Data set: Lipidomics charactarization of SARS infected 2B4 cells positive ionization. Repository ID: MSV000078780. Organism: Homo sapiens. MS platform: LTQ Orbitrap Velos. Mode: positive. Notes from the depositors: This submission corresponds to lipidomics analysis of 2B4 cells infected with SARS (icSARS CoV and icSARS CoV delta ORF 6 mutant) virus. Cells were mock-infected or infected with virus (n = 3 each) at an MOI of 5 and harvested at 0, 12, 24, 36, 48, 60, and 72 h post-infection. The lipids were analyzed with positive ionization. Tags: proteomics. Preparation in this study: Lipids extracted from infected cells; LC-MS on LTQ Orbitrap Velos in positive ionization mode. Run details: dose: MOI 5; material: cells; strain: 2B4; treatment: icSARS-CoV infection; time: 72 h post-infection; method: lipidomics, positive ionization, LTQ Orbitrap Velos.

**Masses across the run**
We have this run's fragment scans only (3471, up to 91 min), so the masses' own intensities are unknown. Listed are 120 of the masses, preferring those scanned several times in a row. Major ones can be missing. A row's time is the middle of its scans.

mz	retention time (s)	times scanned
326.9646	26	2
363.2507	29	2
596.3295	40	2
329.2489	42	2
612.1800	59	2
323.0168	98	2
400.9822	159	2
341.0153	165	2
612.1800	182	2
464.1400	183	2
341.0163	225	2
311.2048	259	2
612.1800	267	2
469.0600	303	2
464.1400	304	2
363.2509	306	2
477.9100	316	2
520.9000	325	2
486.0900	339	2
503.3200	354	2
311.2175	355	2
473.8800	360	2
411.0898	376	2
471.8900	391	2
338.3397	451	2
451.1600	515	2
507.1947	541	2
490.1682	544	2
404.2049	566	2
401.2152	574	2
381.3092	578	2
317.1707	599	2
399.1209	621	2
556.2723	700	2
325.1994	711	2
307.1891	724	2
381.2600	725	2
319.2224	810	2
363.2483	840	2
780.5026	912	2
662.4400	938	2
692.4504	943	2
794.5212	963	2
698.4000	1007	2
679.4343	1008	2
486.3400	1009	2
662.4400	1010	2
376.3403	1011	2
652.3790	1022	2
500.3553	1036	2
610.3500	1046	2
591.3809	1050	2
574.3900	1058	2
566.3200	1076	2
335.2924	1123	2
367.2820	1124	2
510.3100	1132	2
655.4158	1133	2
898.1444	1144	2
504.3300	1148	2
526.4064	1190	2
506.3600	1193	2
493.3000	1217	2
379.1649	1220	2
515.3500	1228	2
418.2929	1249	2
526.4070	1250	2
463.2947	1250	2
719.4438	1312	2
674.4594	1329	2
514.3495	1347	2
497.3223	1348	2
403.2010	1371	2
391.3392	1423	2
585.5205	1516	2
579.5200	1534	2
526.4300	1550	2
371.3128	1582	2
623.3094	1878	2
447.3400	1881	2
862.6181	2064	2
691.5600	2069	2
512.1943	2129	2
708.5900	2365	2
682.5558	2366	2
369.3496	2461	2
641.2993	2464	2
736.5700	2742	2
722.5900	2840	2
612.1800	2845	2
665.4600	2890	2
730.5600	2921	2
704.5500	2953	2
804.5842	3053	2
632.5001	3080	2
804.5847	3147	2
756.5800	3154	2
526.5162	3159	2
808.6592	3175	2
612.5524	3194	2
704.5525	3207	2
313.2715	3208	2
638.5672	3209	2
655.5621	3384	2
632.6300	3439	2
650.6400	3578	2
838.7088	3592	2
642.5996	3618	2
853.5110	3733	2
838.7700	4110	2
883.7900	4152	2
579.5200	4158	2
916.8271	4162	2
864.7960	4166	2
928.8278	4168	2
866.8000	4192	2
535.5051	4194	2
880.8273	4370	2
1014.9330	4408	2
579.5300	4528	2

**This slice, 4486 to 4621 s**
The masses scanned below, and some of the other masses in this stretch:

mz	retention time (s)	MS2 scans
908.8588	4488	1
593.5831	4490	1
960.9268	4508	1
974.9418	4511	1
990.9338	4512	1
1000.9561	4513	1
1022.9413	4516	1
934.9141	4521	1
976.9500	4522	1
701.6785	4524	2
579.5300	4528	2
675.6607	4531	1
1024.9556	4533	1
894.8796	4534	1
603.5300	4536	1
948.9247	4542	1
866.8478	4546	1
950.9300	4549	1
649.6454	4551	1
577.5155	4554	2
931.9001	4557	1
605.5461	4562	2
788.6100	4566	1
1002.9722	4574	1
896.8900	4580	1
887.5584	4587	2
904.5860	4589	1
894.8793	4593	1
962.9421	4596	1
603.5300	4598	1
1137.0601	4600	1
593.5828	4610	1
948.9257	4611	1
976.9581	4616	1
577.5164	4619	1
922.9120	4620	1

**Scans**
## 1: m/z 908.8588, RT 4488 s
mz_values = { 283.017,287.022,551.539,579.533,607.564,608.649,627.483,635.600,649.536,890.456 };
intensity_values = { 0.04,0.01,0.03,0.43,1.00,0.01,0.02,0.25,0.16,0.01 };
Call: Level 3: TG 54:0 | C57H110O6 | [M+NH4]+.
Assigned peaks: 579.533 = C37H71O4+; 607.564 = C39H75O4+

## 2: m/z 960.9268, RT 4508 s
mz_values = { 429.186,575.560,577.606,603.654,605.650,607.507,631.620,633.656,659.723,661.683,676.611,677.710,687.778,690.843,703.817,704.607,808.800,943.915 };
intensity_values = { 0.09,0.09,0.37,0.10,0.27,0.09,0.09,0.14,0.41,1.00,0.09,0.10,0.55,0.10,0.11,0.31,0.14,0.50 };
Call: Ion formula probably C62H122NO5+.

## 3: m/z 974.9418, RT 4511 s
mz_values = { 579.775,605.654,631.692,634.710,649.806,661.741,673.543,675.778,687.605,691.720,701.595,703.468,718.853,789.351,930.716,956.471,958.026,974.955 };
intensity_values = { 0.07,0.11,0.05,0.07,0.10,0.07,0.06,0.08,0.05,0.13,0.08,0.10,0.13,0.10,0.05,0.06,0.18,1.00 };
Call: Ion formula probably C63H124NO5+. This scan alone may not settle the call.

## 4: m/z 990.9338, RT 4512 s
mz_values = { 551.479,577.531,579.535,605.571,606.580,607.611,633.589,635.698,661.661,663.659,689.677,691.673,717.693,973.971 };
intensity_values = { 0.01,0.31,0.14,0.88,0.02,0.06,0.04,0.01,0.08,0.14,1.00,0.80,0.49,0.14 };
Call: The ion is C63H124NO6+. Estimated probability 0.91. Likely class: Glycerolipids. This scan alone may not settle the call.
Assigned peaks: 663.659 = C44H87O3+; 689.677 = C46H89O3+

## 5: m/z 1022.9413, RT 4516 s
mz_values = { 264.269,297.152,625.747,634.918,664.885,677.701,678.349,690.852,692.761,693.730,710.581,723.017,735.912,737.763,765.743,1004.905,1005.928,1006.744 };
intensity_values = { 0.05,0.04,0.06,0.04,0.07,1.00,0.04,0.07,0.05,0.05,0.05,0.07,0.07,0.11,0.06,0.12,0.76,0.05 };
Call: Ion formula probably C67H124NO5+. Estimated probability 0.66.
Possible structures for C67H123NO5 [M+H]+ (probability): CCCCCCC=CCC=CCCCCCCCCCC(=O)OCCCCCCCCCCCC=CCC=CCCCCCCCCCCCC(=O)NC(CO)C(O)C=CCCCCCCCCCCCCC 4%; CCCCC=CCC=CCCCCCCCC(=O)OCCCCCCCCCCCC=CCC=CCCCCCCCCCCCCCCCC(=O)NC(CO)C(O)C=CCCCCCCCCCCCCC 3%; CCCCCCC=CCC=CCCCCCCCC(=O)OCCCCCCCCCCCC=CCC=CCCCCCCCCCCCCCC(=O)NC(CO)C(O)C=CCCCCCCCCCCCCC 3%; CCCCCCC=CCC=CCCCCCCCCCC(=O)OCCCCCCCCCCCC=CCC=CCCCCCCCCCC(=O)NC(CO)C(O)C=CCCCCCCCCCCCCCCC 3%; something else 87%
Assigned peaks: 692.761 = C47H98NO+; 765.743 = C53H97O2+; 1004.905 = C67H120O5+•

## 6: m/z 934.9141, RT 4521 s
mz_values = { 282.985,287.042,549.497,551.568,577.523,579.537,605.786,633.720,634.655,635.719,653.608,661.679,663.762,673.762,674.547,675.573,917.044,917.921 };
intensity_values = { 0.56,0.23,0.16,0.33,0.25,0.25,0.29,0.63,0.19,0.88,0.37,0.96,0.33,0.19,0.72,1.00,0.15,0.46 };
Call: Ion formula probably C60H120NO5+. This scan alone may not settle the call.

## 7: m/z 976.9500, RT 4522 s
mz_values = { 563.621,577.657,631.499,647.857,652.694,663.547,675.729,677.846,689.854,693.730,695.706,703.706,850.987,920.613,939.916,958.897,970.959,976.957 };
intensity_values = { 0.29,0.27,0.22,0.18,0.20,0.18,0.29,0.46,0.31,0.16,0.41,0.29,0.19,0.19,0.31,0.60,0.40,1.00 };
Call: Ion formula probably C63H124NO5+. The selected precursor is its M+2 isotope peak.

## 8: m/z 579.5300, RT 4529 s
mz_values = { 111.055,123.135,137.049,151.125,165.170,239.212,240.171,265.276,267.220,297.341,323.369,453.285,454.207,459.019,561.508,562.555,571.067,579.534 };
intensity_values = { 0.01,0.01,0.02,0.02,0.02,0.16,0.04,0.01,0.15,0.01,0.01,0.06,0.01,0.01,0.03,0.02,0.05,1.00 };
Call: The ion is C37H71O4+. This scan alone may not settle the call.

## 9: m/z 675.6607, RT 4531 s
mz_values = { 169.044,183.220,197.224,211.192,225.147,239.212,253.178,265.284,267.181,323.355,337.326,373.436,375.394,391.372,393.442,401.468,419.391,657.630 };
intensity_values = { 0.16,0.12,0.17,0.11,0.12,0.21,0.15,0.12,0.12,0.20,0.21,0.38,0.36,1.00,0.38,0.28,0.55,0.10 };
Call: Ion formula probably C45H87O3+. This scan alone may not settle the call. Much of the strong signal is not assigned to this ion.

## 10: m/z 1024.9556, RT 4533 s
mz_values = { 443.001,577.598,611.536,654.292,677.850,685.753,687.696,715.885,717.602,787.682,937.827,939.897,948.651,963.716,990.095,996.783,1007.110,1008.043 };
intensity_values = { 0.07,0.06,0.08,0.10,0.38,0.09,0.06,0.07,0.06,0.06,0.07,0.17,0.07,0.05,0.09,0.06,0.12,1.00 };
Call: Ion formula probably C67H126NO5+. This scan alone may not settle the call. Much of the strong signal is not assigned to this ion.

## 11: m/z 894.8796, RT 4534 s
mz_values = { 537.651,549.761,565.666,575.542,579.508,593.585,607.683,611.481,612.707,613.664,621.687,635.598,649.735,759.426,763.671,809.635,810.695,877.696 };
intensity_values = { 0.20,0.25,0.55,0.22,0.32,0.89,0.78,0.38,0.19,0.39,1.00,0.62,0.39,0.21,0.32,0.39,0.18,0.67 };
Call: Ion formula probably C57H116NO5+.

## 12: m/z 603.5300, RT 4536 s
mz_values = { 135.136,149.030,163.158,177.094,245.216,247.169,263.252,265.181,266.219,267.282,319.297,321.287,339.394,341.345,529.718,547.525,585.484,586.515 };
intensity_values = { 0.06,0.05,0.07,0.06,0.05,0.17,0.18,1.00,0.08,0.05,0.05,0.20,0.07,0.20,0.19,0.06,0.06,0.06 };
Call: Ion formula probably C39H71O4+. This scan alone may not settle the call.

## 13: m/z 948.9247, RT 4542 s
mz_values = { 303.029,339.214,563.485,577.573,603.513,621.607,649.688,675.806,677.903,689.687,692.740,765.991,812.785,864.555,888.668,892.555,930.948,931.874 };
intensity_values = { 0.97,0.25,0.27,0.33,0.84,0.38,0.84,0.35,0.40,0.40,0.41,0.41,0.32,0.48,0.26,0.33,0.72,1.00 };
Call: Ion formula probably C61H122NO5+. This scan alone may not settle the call.

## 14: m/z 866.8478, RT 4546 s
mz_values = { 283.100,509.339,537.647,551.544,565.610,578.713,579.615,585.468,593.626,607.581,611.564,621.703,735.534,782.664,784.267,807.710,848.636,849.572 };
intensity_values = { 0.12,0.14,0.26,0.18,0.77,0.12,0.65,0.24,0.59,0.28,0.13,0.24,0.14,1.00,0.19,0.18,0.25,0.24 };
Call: Ion formula probably C55H112NO5+. This scan alone may not settle the call.

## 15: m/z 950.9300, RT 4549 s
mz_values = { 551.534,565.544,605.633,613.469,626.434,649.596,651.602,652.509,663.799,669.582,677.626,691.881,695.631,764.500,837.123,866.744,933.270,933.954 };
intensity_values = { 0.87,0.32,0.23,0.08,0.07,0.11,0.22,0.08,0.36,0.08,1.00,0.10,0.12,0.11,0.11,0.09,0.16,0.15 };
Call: Ion formula probably C61H122NO5+. The selected precursor is its M+2 isotope peak. Estimated probability 0.61.

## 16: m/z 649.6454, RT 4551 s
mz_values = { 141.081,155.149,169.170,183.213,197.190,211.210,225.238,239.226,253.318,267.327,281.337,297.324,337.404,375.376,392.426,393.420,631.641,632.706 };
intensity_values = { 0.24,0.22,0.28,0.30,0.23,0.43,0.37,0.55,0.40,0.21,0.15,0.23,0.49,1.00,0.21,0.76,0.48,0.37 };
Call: Ion formula probably C43H85O3+. This scan alone may not settle the call. Much of the strong signal is not assigned to this ion.

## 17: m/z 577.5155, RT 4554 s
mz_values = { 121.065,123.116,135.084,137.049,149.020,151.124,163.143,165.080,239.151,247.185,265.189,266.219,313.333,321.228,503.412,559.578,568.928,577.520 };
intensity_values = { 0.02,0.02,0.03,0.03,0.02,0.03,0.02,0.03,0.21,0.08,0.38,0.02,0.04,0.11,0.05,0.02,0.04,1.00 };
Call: Small ions: 163.143 C7H19N2O2+, 123.116 C9H15+.

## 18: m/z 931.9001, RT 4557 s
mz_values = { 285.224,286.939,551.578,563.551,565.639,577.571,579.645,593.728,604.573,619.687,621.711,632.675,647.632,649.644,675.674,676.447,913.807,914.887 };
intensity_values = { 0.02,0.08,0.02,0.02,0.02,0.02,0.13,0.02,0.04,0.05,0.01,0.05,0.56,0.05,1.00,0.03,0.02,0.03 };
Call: Ion formula probably C61H119O5+. Much of the strong signal is not assigned to this ion.

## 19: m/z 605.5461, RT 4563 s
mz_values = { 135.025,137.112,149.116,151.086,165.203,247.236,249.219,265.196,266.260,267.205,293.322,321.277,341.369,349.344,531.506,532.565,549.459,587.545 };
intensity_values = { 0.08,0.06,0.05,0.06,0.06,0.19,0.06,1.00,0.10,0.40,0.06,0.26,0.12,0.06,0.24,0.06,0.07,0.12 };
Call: The ion is C39H73O4+. This scan alone may not settle the call.

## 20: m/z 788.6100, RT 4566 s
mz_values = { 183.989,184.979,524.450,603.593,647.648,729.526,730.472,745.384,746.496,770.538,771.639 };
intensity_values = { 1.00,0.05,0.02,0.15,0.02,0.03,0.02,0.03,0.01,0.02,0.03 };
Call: Ion formula probably C44H87NO8P+. This scan alone may not settle the call.

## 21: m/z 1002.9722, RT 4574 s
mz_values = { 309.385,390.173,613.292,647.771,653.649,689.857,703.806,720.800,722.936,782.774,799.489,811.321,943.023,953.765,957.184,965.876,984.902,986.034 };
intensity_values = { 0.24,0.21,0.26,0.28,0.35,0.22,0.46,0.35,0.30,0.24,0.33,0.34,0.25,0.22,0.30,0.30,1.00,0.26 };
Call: Ion formula probably C65H128NO5+. This scan alone may not settle the call. Much of the strong signal is not assigned to this ion.

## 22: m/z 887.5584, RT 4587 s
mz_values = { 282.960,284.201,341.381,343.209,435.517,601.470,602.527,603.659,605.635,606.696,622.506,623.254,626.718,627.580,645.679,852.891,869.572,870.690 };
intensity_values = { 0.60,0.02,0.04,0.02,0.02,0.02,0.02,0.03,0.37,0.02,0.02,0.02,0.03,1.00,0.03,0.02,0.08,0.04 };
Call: Likely formula C45H85O13P ([M+Na]+, ion C45H85NaO13P+). Estimated probability 0.93. Likely class: Glycerophospholipids. This scan alone may not settle the call.

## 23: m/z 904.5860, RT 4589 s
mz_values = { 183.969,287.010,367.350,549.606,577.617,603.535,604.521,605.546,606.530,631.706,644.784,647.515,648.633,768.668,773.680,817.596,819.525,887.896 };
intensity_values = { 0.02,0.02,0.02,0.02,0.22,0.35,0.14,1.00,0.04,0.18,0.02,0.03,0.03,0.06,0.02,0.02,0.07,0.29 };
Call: Ion formula probably C47H87NO13P+. This scan alone may not settle the call. Estimated probability 0.75.
Assigned peaks: 605.546 = C39H73O4+

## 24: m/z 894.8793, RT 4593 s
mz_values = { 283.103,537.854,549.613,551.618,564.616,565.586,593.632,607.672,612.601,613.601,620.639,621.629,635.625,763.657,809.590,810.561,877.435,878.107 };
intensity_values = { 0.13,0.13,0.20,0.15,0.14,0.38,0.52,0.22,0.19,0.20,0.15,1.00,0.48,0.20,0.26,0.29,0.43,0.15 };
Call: Ion formula probably C57H116NO5+.

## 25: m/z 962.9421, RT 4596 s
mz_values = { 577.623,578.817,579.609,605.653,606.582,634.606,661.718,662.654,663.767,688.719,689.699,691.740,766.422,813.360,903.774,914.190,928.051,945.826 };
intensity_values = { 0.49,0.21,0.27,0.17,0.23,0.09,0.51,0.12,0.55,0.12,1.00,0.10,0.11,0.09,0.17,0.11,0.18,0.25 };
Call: Ion formula probably C62H124NO5+.

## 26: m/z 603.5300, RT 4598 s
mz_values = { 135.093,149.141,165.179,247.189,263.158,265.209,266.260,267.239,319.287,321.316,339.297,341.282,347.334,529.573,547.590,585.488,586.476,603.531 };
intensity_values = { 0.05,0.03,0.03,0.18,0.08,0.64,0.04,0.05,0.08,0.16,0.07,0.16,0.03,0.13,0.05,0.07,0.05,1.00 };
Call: Ion formula probably C39H71O4+. This scan alone may not settle the call.

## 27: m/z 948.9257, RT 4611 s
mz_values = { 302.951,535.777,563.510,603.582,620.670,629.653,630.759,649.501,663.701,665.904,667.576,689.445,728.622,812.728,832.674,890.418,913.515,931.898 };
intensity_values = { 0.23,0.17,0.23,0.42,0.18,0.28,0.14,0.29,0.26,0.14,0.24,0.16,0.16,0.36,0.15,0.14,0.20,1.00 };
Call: Ion formula probably C61H122NO5+.

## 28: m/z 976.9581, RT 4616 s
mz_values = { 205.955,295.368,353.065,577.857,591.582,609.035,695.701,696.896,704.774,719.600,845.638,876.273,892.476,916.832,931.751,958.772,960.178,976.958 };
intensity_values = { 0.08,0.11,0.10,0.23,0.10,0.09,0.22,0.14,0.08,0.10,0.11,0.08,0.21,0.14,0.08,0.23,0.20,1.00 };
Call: Ion formula probably C63H126NO5+. This scan alone may not settle the call.

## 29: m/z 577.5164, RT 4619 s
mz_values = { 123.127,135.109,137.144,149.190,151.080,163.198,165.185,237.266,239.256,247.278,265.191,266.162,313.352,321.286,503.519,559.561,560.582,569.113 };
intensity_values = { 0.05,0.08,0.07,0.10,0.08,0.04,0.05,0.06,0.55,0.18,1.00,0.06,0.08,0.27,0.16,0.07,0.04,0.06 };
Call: The ion is C37H69O4+. This scan alone may not settle the call.

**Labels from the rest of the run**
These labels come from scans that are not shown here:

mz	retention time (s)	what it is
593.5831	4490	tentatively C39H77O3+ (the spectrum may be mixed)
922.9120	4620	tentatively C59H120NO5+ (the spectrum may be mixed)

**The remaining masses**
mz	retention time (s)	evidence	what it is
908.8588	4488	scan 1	TG 54:0, C57H110O6 [M+NH4]+
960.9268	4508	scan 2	tentatively C62H122NO5+
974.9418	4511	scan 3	tentatively C63H124NO5+
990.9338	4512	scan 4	probably C63H124NO6+
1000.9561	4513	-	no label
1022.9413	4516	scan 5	tentatively C67H124NO5+
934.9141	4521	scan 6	tentatively C60H120NO5+
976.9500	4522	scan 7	perhaps an isotope peak of C63H124NO5+
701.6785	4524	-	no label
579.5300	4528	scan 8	probably C37H71O4+
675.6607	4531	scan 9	tentatively C45H87O3+ (the spectrum may be mixed)
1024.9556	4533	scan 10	tentatively C67H126NO5+ (the spectrum may be mixed)
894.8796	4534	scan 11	tentatively C57H116NO5+
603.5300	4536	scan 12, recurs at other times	tentatively C39H71O4+ (perhaps background, or a peak's tail)
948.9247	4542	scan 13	tentatively C61H122NO5+
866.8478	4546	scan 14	tentatively C55H112NO5+
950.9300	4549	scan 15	perhaps an isotope peak of C61H122NO5+
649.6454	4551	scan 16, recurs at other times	tentatively C43H85O3+ (the spectrum may be mixed) (perhaps background, or a peak's tail)
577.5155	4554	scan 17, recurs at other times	no label (perhaps background, or a peak's tail)
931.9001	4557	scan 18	tentatively C61H119O5+ (the spectrum may be mixed)
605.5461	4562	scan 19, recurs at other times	probably C39H73O4+ (perhaps background, or a peak's tail)
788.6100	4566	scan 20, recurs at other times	tentatively C44H87NO8P+ (perhaps background, or a peak's tail)
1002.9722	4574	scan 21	tentatively C65H128NO5+ (the spectrum may be mixed)
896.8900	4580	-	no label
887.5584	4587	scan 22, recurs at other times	probably C45H85O13P [M+Na]+ (perhaps background, or a peak's tail)
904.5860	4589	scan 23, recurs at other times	tentatively C47H87NO13P+ (perhaps background, or a peak's tail)
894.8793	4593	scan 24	tentatively C57H116NO5+
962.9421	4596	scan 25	tentatively C62H124NO5+
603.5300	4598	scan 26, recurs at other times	tentatively C39H71O4+ (perhaps background, or a peak's tail)
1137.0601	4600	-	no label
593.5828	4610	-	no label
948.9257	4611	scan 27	tentatively C61H122NO5+
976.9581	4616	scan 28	tentatively C63H126NO5+
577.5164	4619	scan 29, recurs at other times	probably C37H69O4+ (perhaps background, or a peak's tail)